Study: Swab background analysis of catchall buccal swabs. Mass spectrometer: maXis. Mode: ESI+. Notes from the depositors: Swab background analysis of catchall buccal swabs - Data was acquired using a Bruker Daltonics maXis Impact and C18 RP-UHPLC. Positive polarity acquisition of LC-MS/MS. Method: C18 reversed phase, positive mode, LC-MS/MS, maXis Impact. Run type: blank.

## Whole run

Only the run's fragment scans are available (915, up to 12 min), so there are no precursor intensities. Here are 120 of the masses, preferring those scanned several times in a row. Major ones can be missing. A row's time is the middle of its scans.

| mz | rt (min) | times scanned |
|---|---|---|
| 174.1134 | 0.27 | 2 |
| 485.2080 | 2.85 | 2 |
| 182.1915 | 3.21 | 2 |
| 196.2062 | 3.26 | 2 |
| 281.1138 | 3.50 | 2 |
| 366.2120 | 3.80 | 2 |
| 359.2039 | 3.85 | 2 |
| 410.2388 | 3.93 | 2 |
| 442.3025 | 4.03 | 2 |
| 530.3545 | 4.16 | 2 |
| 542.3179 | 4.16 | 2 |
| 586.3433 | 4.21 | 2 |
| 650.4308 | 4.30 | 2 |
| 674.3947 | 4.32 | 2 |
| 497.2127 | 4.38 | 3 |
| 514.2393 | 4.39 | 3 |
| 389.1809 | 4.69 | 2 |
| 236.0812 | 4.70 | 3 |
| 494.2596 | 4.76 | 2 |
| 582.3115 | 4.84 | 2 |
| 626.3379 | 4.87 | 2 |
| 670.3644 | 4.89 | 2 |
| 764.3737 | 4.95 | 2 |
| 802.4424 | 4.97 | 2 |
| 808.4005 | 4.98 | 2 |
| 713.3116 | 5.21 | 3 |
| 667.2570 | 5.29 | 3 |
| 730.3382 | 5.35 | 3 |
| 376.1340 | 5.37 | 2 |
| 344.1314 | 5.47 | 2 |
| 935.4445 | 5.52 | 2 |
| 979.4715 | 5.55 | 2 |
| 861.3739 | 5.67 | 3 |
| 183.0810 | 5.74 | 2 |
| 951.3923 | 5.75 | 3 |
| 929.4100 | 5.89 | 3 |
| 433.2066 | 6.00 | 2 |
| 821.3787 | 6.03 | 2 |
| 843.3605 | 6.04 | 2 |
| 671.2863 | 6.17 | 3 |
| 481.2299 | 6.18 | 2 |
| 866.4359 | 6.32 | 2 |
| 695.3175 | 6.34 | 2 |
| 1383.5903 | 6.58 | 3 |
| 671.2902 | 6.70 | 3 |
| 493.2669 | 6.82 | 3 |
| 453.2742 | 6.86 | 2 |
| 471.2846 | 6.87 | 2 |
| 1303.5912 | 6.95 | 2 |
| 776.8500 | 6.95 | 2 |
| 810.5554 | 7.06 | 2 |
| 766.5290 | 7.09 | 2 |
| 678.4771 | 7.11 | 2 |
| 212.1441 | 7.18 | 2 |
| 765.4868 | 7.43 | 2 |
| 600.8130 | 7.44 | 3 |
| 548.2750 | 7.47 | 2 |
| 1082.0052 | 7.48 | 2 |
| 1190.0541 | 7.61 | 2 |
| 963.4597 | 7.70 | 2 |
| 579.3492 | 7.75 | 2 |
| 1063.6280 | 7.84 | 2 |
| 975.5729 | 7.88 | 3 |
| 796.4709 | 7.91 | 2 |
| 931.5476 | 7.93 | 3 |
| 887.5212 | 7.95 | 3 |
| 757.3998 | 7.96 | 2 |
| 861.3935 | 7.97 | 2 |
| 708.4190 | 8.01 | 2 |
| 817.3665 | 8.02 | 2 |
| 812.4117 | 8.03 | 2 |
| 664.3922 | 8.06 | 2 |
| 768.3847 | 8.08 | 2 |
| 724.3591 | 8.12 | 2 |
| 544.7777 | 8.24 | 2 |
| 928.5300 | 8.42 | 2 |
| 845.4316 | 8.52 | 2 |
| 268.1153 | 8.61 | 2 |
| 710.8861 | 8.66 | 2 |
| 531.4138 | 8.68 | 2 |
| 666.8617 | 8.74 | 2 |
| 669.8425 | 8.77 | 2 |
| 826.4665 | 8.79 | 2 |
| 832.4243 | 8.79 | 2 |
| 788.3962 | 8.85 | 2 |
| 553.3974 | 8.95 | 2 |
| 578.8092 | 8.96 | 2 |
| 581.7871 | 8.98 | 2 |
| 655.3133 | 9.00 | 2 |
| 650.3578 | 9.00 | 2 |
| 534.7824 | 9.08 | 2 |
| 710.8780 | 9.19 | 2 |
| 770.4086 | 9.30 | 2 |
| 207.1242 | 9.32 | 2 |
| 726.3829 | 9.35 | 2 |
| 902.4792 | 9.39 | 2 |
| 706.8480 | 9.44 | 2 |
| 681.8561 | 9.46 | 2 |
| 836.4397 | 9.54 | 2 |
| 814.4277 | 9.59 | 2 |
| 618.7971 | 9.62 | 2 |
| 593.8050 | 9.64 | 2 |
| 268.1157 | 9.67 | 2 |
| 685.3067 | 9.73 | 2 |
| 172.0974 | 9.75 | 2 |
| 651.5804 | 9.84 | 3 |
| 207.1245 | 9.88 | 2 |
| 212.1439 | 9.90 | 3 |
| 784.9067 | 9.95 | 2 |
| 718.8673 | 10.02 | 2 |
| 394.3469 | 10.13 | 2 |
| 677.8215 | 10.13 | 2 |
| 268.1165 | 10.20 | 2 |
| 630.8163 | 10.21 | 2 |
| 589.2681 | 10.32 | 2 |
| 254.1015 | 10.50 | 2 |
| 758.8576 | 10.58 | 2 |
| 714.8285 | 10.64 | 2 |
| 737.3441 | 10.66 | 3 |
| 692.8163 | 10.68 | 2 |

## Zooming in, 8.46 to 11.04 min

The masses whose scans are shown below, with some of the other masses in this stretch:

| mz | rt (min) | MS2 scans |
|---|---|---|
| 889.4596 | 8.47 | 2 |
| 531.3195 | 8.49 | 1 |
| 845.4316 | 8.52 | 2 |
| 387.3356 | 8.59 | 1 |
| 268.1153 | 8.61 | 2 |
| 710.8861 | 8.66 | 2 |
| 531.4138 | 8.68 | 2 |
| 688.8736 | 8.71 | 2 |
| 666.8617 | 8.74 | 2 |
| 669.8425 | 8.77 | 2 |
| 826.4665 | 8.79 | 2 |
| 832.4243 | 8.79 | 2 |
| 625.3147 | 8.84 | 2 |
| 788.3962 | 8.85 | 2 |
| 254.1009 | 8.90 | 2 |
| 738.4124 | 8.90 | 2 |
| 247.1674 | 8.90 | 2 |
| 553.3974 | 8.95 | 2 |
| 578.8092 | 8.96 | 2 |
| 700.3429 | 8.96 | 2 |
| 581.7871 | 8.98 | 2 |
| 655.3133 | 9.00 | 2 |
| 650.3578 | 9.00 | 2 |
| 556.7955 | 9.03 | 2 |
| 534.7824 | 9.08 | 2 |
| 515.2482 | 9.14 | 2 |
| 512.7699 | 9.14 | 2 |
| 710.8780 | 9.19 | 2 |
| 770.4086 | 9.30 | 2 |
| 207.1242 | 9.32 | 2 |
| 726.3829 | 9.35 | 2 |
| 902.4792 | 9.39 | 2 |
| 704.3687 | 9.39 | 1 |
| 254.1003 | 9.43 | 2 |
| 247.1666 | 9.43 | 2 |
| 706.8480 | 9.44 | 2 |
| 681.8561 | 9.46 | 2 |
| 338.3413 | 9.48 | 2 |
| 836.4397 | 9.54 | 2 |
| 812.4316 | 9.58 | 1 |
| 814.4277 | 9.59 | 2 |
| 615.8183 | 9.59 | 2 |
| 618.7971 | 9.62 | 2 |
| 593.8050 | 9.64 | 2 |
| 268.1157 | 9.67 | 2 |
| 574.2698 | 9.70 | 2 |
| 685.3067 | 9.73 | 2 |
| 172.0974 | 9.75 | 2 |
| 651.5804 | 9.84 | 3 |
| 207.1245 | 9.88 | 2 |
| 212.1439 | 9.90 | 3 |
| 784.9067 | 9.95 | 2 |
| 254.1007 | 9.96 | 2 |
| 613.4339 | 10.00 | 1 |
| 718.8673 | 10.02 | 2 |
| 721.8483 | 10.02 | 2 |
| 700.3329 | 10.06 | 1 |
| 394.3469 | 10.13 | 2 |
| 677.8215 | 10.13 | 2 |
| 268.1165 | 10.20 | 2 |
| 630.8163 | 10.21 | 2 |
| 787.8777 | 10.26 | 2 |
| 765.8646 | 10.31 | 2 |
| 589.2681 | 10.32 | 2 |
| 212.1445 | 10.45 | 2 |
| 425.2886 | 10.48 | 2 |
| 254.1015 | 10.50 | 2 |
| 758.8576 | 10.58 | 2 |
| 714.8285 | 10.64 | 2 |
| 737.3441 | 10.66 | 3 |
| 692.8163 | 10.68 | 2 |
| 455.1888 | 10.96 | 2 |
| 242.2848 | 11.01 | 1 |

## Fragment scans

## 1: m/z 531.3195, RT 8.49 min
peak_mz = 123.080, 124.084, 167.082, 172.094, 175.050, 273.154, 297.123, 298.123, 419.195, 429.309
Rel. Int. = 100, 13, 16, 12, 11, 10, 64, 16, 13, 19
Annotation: Not annotated.

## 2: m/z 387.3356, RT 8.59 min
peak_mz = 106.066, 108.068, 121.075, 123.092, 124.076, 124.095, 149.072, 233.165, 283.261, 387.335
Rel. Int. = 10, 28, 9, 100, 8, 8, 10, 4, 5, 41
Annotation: Peaks explained: 149.072 C8H9N2O+, 123.092 C7H11N2+, 121.075 C7H9N2+, 106.066 C7H8N+. C25H43N2O+; most likely C25H42N2O as [M+H]+. No structure assigned. Confidence 0.93. Class: Benzene and substituted derivatives.

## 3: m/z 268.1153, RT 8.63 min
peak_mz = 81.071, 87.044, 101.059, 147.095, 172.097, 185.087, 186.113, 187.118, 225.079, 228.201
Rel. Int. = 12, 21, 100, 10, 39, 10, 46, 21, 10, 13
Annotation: Low-mass fragments fit 87.044 C4H7O2+, 81.071 C6H9+.

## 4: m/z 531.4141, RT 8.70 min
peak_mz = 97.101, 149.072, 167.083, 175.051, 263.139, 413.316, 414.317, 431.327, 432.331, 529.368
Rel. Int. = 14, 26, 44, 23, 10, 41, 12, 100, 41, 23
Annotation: Assigned ions: 167.083 C8H11N2O2+, 149.072 C8H9N2O+. C32H55N2O4+; most likely C32H54N2O4 as [M+H]+. No structure assigned. Confidence 0.84.

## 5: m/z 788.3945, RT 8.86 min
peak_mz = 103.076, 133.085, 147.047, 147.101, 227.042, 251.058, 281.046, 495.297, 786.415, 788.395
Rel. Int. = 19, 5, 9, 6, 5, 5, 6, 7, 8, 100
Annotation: No annotation.

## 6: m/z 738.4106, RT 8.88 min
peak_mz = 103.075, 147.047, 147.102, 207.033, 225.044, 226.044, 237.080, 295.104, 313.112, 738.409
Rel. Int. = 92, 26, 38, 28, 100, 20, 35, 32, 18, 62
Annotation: Unknown.

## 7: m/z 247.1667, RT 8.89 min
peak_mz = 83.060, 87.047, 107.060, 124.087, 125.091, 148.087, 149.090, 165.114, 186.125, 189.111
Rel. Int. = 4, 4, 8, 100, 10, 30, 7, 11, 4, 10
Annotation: Fragments: 165.114 C8H13N4+, 148.087 C8H10N3+, 124.087 C6H10N3+. Best ion formula, uncertain: C12H19N6+. Confidence 0.74.

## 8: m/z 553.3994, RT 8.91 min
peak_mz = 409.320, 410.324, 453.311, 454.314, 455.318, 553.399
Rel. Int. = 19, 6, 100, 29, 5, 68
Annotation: Best ion formula, uncertain: C32H54N2NaO4+. This ion alone may not settle the call. Confidence 0.57.

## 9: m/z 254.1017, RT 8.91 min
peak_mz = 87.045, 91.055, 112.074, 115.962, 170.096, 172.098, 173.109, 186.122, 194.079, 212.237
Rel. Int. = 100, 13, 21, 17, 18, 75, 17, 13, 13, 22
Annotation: Losses from the precursor: C2H4O2 to 194.079. Low-mass fragments fit 87.045 C4H7O2+. Tentative formulas, best first: C12H16NO5+ 0.47.

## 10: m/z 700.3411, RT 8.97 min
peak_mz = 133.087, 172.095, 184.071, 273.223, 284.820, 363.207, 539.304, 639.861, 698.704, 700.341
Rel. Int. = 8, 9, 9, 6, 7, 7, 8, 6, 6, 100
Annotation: Formula only (level 4): C38H43F2N7O4, [M+H]+.

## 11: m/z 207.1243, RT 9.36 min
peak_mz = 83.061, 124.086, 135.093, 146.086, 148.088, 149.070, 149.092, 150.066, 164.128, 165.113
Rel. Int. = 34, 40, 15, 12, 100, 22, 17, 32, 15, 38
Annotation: Losses from the precursor: C2H2O to 165.113. Peaks explained: 148.088 C8H10N3+, 124.086 C6H10N3+. Best ion formula, uncertain: C10H15N4O+. Confidence 0.54.

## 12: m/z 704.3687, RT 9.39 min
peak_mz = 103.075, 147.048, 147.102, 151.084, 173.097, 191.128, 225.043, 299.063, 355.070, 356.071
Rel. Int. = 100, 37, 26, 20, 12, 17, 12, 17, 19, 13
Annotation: Tentative formulas, best first: C34H58NO12S+ 0.09.

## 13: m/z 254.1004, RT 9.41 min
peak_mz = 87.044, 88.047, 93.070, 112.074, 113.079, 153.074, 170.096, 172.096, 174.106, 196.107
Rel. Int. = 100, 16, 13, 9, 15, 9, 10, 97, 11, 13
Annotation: Fragment formulas: 93.070 C7H9+, 87.044 C4H7O2+. Best ion formula, uncertain: C10H17NNaO5+. Confidence 0.51.
Ranked candidates for C10H17NO5 [M+Na]+:
2-[acetyl(2-acetyloxyethyl)amino]ethyl acetate, CC(=O)OCCN(CCOC(C)=O)C(C)=O 0.45
none of these 0.55

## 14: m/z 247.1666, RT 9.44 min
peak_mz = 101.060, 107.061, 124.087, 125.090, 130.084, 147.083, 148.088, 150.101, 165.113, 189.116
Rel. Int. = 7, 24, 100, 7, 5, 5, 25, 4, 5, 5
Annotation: Fragment formulas: 148.088 C8H10N3+, 124.087 C6H10N3+. Best ion formula, uncertain: C12H19N6+. Confidence 0.74.

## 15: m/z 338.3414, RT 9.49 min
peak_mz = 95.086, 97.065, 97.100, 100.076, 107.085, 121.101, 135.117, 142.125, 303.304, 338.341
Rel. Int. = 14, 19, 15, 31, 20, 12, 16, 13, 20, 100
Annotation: Losses from the precursor: H2O + NH3 to 303.304. Assigned product ions: 303.304 C22H39+, 107.085 C8H11+, 100.076 C5H10NO+, 97.065 C6H9O+. C22H44NO+; most likely C22H43NO as [M+H]+. No structure assigned. Confidence 0.81.

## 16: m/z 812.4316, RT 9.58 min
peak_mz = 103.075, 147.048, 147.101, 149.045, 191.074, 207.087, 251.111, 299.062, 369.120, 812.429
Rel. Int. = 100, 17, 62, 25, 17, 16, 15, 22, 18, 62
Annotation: No annotation.

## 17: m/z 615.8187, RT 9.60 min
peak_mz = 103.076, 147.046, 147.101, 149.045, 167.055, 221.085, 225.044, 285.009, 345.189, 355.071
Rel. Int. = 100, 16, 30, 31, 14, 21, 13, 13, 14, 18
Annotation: Likely siloxane background ion. A better scan would help confirm this. Confidence 0.93.

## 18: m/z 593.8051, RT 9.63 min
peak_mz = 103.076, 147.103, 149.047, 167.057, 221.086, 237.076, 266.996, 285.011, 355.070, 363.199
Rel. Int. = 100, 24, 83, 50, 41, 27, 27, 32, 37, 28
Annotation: Likely siloxane background ion. A better scan would help confirm this. Confidence 0.93.

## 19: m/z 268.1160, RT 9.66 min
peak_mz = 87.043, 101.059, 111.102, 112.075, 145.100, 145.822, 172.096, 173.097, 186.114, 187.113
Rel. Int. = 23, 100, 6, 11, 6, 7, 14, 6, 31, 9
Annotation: Low-mass fragments fit 87.043 C4H7O2+. Tentative formulas, best first: C13H18NO5+ 0.41; C11H17F3NO3+ 0.09.

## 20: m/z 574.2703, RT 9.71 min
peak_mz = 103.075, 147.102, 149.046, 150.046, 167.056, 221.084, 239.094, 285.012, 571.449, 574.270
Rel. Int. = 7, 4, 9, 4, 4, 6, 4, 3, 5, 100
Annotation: Likely siloxane background ion. A better scan would help confirm this. Confidence 0.91.

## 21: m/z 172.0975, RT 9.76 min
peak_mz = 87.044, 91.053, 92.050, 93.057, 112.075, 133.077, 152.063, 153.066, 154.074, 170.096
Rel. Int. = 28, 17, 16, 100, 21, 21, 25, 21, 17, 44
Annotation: Best ion formula, uncertain: C8H14NO3+. Much of the strong signal is not assigned to this ion.

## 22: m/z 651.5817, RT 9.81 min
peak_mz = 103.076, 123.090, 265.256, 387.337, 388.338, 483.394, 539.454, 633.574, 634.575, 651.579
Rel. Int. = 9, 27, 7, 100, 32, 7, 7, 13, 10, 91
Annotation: Losses from the precursor: H2O to 633.574. Tentative formulas, best first: C43H75N2O2+ 0.27.

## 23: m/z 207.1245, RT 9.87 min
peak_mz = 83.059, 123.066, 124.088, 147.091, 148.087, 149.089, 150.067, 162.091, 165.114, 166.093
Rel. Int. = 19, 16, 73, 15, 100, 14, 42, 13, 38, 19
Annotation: Losses from the precursor: C2H2O to 165.114. Best ion formula, uncertain: C10H15N4O+. A better scan would help confirm this. Confidence 0.74.

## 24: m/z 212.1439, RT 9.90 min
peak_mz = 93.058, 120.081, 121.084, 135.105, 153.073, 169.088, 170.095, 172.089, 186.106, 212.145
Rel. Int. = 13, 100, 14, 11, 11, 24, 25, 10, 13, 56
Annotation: Fragment formulas: 170.095 C12H12N+, 120.081 C8H10N+. C15H18N+; most likely C15H17N as [M+H]+. No structure assigned. Confidence 0.81.
Ranked candidates for C15H17N [M+H]+:
N-phenyl-4-propan-2-ylaniline, CC(C)c1ccc(Nc2ccccc2)cc1 0.19
none of these 0.81

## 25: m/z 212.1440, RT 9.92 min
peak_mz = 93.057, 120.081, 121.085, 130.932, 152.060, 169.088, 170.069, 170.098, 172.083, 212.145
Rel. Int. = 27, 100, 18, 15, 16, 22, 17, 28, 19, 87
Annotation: Losses from the precursor: C3H6 to 170.098. Fragments: 170.098 C12H12N+, 120.081 C8H10N+. C15H18N+; most likely C15H17N as [M+H]+. No structure assigned. Confidence 0.78.
Ranked candidates for C15H17N [M+H]+:
N-phenyl-4-propan-2-ylaniline, CC(C)c1ccc(Nc2ccccc2)cc1 0.20
none of these 0.80

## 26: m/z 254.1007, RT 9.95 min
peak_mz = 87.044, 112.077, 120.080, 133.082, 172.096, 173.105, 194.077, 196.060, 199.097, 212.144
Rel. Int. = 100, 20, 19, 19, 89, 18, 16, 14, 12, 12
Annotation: Best ion formula, uncertain: C10H17NNaO5+. This ion alone may not settle the call. Confidence 0.74.

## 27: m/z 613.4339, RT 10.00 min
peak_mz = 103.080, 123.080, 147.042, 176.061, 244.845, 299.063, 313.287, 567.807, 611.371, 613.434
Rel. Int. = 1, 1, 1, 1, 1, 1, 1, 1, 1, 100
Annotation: Best ion formula, uncertain: C38H58N2NaO3+. This ion alone may not settle the call.

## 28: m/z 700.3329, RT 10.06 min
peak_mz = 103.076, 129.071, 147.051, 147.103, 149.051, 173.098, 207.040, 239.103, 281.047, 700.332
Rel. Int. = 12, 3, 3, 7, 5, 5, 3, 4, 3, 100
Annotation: Assigned ions: 149.051 C8H6FN2+, 103.076 C5H11O2+. Formula C36H42FN9O5 ([M+H]+), rings plus double bonds: 20. No structure assigned.

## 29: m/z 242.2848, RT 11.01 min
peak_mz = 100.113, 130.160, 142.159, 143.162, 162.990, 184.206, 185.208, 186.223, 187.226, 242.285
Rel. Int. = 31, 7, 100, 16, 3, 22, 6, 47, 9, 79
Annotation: Assigned ions: 186.223 C12H28N+, 184.206 C12H26N+, 142.159 C9H20N+, 130.160 C8H20N+, 100.113 C6H14N+. Tetrabutylammonium, CCCC[N+](CCCC)(CCCC)CCCC or a close isomer (C16H36N, [M]+). Confidence 0.96. Class: Organonitrogen compounds.
Ranked candidates for C16H36N [M]+:
Tetrabutylammonium, CCCC[N+](CCCC)(CCCC)CCCC 0.48
none of these 0.52

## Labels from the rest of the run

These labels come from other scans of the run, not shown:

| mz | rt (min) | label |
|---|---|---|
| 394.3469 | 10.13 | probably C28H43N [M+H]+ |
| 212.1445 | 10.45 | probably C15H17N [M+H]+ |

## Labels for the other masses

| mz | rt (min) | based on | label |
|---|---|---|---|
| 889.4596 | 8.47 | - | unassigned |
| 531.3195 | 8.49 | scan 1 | unassigned |
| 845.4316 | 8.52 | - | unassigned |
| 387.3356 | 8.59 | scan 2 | probably C25H42N2O [M+H]+ |
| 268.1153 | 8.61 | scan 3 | unassigned |
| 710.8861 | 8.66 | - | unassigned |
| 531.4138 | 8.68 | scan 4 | probably C32H54N2O4 [M+H]+ |
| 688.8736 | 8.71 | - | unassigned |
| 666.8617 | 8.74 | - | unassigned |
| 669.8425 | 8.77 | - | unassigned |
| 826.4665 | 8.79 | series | likely an ethoxylated polymer, in a series 44.026 Da apart in neutral mass |
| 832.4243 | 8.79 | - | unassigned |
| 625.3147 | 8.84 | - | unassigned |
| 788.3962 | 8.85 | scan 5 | unassigned |
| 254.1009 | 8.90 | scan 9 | unassigned |
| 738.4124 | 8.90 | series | likely an ethoxylated polymer, in a series 44.026 Da apart in neutral mass |
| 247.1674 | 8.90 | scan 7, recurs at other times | tentatively C12H19N6+ (perhaps background, or a peak's tail) |
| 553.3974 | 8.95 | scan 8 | tentatively C32H54N2NaO4+ |
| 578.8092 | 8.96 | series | likely an ethoxylated polymer, in a series 44.026 Da apart in neutral mass |
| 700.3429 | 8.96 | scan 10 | probably C38H43F2N7O4 [M+H]+ |
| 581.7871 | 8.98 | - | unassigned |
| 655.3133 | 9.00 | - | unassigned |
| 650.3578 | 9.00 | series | likely an ethoxylated polymer, in a series 44.026 Da apart in neutral mass |
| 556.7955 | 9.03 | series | likely an ethoxylated polymer, in a series 44.026 Da apart in neutral mass |
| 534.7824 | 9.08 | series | likely an ethoxylated polymer, in a series 44.026 Da apart in neutral mass |
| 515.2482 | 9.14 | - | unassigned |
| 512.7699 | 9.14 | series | likely an ethoxylated polymer, in a series 44.026 Da apart in neutral mass |
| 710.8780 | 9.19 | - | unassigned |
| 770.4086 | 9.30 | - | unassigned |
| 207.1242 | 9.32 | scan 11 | tentatively C10H15N4O+ |
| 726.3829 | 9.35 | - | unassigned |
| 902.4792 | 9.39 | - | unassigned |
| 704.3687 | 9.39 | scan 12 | unassigned |
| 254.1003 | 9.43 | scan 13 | tentatively C10H17NNaO5+ |
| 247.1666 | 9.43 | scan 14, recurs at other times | tentatively C12H19N6+ (perhaps background, or a peak's tail) |
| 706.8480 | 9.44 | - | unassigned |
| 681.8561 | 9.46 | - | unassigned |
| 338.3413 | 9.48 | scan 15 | probably C22H43NO [M+H]+ |
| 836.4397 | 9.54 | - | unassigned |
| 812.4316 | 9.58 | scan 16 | unassigned |
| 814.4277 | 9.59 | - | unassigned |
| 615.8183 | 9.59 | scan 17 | probably a siloxane background ion, in a PEG-type series, so probably a contaminant |
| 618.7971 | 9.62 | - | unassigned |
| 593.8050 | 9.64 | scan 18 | probably a siloxane background ion, in a PEG-type series, so probably a contaminant |
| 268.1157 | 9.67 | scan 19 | unassigned |
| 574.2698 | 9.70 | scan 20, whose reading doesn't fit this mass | unassigned |
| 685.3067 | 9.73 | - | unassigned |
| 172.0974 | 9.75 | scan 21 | tentatively C8H14NO3+ (the spectrum may be mixed) |
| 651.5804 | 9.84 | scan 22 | unassigned |
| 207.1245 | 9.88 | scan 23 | tentatively C10H15N4O+ |
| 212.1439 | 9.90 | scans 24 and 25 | probably C15H17N [M+H]+ |
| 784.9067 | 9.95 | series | likely an ethoxylated polymer, in a series 44.026 Da apart in neutral mass |
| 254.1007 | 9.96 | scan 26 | tentatively C10H17NNaO5+ |
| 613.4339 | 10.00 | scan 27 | tentatively C38H58N2NaO3+ |
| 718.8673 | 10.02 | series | likely an ethoxylated polymer, in a series 44.026 Da apart in neutral mass |
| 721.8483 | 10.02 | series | likely an ethoxylated polymer, in a series 44.026 Da apart in neutral mass |
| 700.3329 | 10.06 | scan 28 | probably C36H42FN9O5 [M+H]+ |
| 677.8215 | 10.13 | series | likely an ethoxylated polymer, in a series 44.026 Da apart in neutral mass |
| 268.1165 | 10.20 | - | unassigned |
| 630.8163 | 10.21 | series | likely an ethoxylated polymer, in a series 44.026 Da apart in neutral mass |
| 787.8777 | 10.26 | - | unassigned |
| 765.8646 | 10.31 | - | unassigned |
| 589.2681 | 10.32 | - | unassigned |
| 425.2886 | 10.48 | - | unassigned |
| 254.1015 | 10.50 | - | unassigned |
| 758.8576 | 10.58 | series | likely an ethoxylated polymer, in a series 44.026 Da apart in neutral mass |
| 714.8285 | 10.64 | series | likely an ethoxylated polymer, in a series 44.026 Da apart in neutral mass |
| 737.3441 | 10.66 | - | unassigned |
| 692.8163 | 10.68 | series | likely an ethoxylated polymer, in a series 44.026 Da apart in neutral mass |
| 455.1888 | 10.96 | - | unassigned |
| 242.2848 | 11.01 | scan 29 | Tetrabutylammonium or an isomer, C16H36N [M]+, usually a lab contaminant |